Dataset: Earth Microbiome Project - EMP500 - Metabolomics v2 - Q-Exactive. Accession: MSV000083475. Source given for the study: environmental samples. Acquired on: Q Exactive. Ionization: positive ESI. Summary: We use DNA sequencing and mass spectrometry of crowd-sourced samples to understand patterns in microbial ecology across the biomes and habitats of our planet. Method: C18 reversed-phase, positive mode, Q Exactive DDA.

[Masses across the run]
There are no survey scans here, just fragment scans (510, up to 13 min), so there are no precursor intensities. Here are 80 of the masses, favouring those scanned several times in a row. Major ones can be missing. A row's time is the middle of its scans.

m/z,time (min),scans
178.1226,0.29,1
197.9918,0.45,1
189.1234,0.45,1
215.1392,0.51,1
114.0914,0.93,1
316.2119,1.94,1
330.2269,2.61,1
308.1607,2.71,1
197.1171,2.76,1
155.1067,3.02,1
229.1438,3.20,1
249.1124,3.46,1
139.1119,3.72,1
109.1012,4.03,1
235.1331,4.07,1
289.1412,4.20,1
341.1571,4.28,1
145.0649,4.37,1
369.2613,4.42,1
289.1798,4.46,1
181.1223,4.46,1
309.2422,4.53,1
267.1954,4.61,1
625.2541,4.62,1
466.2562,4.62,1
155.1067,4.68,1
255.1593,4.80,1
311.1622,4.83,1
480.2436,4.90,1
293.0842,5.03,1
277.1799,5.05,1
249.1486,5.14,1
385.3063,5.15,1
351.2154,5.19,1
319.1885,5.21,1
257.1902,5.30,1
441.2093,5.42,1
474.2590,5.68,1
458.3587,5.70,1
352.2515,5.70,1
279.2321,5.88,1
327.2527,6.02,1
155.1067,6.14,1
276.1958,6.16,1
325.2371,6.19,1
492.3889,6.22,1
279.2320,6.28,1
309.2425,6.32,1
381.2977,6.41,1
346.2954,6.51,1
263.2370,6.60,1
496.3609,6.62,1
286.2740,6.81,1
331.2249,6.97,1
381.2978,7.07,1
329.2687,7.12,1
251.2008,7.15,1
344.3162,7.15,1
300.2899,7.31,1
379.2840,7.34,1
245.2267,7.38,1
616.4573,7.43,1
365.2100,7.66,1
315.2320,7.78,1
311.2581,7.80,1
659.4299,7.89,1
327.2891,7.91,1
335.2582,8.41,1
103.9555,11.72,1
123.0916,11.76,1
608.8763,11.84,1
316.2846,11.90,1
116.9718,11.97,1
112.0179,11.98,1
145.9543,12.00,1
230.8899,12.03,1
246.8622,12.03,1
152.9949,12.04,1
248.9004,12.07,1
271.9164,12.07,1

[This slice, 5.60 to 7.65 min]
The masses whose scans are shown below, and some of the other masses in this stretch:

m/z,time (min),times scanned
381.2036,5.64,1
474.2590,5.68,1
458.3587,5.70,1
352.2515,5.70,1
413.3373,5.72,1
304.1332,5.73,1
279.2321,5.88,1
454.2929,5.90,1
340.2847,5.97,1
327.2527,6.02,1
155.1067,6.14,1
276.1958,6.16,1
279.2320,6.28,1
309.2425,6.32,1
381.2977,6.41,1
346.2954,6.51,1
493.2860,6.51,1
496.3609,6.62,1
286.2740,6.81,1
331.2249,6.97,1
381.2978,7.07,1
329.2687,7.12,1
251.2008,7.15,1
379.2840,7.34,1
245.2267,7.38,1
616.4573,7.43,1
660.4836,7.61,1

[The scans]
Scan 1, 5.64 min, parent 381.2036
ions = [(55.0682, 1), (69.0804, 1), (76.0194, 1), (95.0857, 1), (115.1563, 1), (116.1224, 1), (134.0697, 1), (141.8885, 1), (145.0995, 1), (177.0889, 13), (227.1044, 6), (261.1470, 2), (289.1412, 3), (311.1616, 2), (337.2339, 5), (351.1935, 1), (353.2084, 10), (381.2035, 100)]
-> C22H30NaO4+; most likely C22H30O4 as [M+Na]+. No structure assigned. Confidence 0.93.
Candidates for C22H30O4 [M+Na]+, with the chance of each: CC(C=CC=C(C)C(=O)CC12OC1(C)CC(O)CC2(C)C)=CC=CC=O (in silico) 19%; something else 81%
Fragment ions: 95.0857 C7H11+; 177.0889 C9H14NaO2+; 227.1044 C13H16NaO2+ (loss of C9H14O2); 261.1470 C14H22NaO3+ (loss of C8H8O); 289.1412 C15H22NaO4+ (loss of C7H8); 311.1616 C18H24NaO3+ (loss of C4H6O); 351.1935 C21H28NaO3+ (loss of CH2O); 353.2084 C21H30NaO3+ (loss of CO); 381.2035 precursor

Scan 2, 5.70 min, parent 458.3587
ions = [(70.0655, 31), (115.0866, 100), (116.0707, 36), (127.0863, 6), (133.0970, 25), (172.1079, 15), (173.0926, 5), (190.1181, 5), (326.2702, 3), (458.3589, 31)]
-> C24H48N3O5+; most likely C24H47N3O5 as [M+H]+. No structure assigned. Confidence 0.99.
Candidates for C24H47N3O5 [M+H]+, with the chance of each: CCCCCCCCCCCCCCC(O)CC(=O)NCC(=O)NC(CCCN)C(=O)O (in silico) 22%; something else 78%
Fragment ions: 70.0655 C4H8N+; 115.0866 C5H11N2O+; 116.0707 C5H10NO2+; 127.0863 C6H11N2O+; 133.0970 C5H13N2O2+; 172.1079 C7H14N3O2+; 173.0926 C7H13N2O3+; 190.1181 C7H16N3O3+; 458.3589 precursor

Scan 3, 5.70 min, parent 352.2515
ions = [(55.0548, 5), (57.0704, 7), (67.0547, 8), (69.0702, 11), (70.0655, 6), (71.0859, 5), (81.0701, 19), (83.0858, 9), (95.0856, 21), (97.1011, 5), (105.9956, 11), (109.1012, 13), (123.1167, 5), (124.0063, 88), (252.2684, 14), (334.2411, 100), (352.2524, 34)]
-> C17H38NO4S+; most likely C17H37NO4S as [M+H]+. No structure assigned. Confidence 0.98.
Fragment ions: 55.0548 C4H7+; 57.0704 C4H9+; 67.0547 C5H7+; 69.0702 C5H9+; 70.0655 C4H8N+; 71.0859 C5H11+; 81.0701 C6H9+; 83.0858 C6H11+; 95.0856 C7H11+; 97.1011 C7H13+; 105.9956 C2H4NO2S+; 109.1012 C8H13+; 123.1167 C9H15+; 124.0063 C2H6NO3S+; 252.2684 C17H34N+; 334.2411 C17H36NO3S+ (loss of H2O); 352.2524 precursor

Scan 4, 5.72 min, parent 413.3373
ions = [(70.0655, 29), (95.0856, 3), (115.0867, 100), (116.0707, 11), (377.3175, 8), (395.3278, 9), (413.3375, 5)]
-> C23H45N2O4+; most likely C23H44N2O4 as [M+H]+. No structure assigned. Confidence 0.96. Likely class: Carboxylic acids and derivatives.
Fragment ions: 70.0655 C4H8N+; 115.0867 C5H11N2O+; 116.0707 C5H10NO2+; 377.3175 C23H41N2O2+ (loss of 2 H2O); 395.3278 C23H43N2O3+ (loss of H2O); 413.3375 precursor

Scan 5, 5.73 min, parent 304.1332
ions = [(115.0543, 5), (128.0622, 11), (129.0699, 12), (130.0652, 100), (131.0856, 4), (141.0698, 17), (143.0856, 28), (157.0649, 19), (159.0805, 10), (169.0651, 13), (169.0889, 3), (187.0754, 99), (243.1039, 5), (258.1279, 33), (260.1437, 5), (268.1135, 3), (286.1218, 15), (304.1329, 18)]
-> The ion is C20H18NO2+. Confidence 0.99.
Fragment ions: 115.0543 C9H7+ (loss of C11H11NO2); 128.0622 C10H8+•; 129.0699 C10H9+ (loss of C10H9NO2); 130.0652 C9H8N+ (loss of C11H10O2); 131.0856 C10H11+ (loss of C10H7NO2); 141.0698 C11H9+ (loss of C9H9NO2); 143.0856 C11H11+ (loss of C9H7NO2); 157.0649 C11H9O+ (loss of C9H9NO); 159.0805 C11H11O+ (loss of C9H7NO); 169.0651 C12H9O+ (loss of C8H9NO); 187.0754 C12H11O2+ (loss of C8H7N); 258.1279 C19H16N+ (loss of CH2O2); 260.1437 C19H18N+ (loss of CO2); 304.1329 precursor

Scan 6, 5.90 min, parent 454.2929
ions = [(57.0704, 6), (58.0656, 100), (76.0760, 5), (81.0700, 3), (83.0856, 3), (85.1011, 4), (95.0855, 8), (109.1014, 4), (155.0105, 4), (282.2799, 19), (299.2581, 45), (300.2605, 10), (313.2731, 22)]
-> C21H45NO7P+; most likely C21H44NO7P as [M+H]+. No structure assigned. Confidence 0.96.
Candidates for C21H44NO7P [M+H]+, with the chance of each: CCC(C)CCCCCCCCCCC(=O)OCC(O)COP(=O)(O)OCCNC 14%; CCCCCCCCCCCCCCC(=O)OCC(O)COP(=O)(O)OCCNC (in silico) 12%; something else 74%
Fragment ions: 57.0704 C4H9+; 58.0656 C3H8N+; 76.0760 C3H10NO+; 95.0855 C7H11+; 155.0105 C3H8O5P+; 282.2799 C18H36NO+ (loss of C3H9O6P); 299.2581 C18H35O3+ (loss of C3H10NO4P); 313.2731 C19H37O3+ (loss of C2H8NO4P)

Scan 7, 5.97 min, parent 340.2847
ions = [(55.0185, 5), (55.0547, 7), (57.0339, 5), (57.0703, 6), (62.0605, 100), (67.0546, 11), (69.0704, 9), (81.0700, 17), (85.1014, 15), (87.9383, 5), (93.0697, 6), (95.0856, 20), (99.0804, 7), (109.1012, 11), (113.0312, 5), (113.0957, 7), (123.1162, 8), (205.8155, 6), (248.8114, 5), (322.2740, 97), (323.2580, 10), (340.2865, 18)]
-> C20H38NO3+; most likely C20H37NO3 as [M+H]+. No structure assigned. Confidence 0.88.
Fragment ions: 55.0185 C3H3O+; 55.0547 C4H7+; 57.0339 C3H5O+; 57.0703 C4H9+; 62.0605 C2H8NO+; 67.0546 C5H7+; 69.0704 C5H9+; 81.0700 C6H9+; 85.1014 C6H13+; 93.0697 C7H9+; 95.0856 C7H11+; 99.0804 C6H11O+; 109.1012 C8H13+; 113.0957 C7H13O+; 123.1162 C9H15+; 322.2740 C20H36NO2+ (loss of H2O); 323.2580 C20H35O3+ (loss of NH3); 340.2865 precursor

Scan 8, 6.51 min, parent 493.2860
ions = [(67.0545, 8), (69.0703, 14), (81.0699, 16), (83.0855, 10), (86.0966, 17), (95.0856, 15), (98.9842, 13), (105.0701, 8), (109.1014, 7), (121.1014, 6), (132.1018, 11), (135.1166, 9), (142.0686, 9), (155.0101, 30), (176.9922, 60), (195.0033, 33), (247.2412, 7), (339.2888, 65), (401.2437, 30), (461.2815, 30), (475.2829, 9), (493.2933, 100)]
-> Fragments with one fitting formula: 135.1166 C10H15+, 132.1018 C6H14NO2+, 121.1014 C9H13+, 109.1014 C8H13+, 105.0701 C8H9+, 95.0856 C7H11+, 86.0966 C5H12N+, 83.0855 C6H11+, 81.0699 C6H9+, 69.0703 C5H9+, 67.0545 C5H7+. Often a marker: 86.0966 (leucine or isoleucine immonium); isomers are possible. No formula scored well. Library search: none.

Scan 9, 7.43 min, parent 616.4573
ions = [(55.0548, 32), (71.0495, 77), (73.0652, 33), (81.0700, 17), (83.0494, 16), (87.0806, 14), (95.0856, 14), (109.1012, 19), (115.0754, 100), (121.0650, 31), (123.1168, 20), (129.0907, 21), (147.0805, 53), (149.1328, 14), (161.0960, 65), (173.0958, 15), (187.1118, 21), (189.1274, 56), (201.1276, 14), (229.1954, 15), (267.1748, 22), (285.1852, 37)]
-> C37H62NO6+; most likely C37H58O6 as [M+NH4]+. No structure assigned. Confidence 0.78.
Fragment ions: 55.0548 C4H7+; 71.0495 C4H7O+; 73.0652 C4H9O+; 81.0700 C6H9+; 83.0494 C5H7O+; 87.0806 C5H11O+; 95.0856 C7H11+; 109.1012 C8H13+; 115.0754 C6H11O2+; 121.0650 C8H9O+; 123.1168 C9H15+; 129.0907 C7H13O2+; 147.0805 C10H11O+; 149.1328 C11H17+; 161.0960 C11H13O+; 173.0958 C12H13O+; 187.1118 C13H15O+; 189.1274 C13H17O+; 201.1276 C14H17O+; 229.1954 C17H25+; 267.1748 C19H23O+; 285.1852 C19H25O2+

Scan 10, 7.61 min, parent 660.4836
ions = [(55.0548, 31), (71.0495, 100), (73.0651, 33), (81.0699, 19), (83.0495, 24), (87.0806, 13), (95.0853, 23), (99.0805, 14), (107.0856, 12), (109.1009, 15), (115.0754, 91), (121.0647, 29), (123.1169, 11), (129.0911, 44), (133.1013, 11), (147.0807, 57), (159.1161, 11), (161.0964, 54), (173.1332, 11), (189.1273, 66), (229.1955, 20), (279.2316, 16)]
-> Ranked ion formulas (unconfirmed): C39H66NO7+ 0.82. If C39H66NO7+: peaks explained: 279.2316 C18H31O2+, 229.1955 C17H25+, 189.1273 C13H17O+, 173.1332 C13H17+, 161.0964 C11H13O+, 159.1161 C12H15+, 147.0807 C10H11O+, 133.1013 C10H13+, 129.0911 C7H13O2+, 123.1169 C9H15+, 121.0647 C8H9O+, 115.0754 C6H11O2+, 109.1009 C8H13+, 107.0856 C8H11+, 99.0805 C6H11O+, 95.0853 C7H11+, 87.0806 C5H11O+, 83.0495 C5H7O+, 81.0699 C6H9+, 73.0651 C4H9O+, 71.0495 C4H7O+, 55.0548 C4H7+. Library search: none.

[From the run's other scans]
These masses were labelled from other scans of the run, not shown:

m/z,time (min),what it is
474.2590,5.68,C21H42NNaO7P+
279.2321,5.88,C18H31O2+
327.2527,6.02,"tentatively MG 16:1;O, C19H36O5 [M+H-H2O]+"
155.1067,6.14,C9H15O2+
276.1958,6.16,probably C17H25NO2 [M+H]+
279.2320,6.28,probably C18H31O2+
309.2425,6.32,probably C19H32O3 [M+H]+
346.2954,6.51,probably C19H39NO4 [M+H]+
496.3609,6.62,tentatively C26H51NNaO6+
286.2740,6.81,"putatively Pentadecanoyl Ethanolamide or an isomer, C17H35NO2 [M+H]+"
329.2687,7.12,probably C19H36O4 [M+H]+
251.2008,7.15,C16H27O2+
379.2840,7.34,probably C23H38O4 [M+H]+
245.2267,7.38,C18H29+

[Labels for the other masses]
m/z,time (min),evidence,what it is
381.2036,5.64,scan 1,probably C22H30O4 [M+Na]+
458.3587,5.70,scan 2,probably C24H47N3O5 [M+H]+
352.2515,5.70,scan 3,probably C17H37NO4S [M+H]+
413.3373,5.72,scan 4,probably C23H44N2O4 [M+H]+
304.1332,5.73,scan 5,C20H18NO2+
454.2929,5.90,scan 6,probably C21H44NO7P [M+H]+
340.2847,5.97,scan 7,probably C20H37NO3 [M+H]+
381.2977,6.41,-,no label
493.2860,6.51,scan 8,no label
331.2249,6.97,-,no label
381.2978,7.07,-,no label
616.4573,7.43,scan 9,probably C37H58O6 [M+NH4]+
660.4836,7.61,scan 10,no label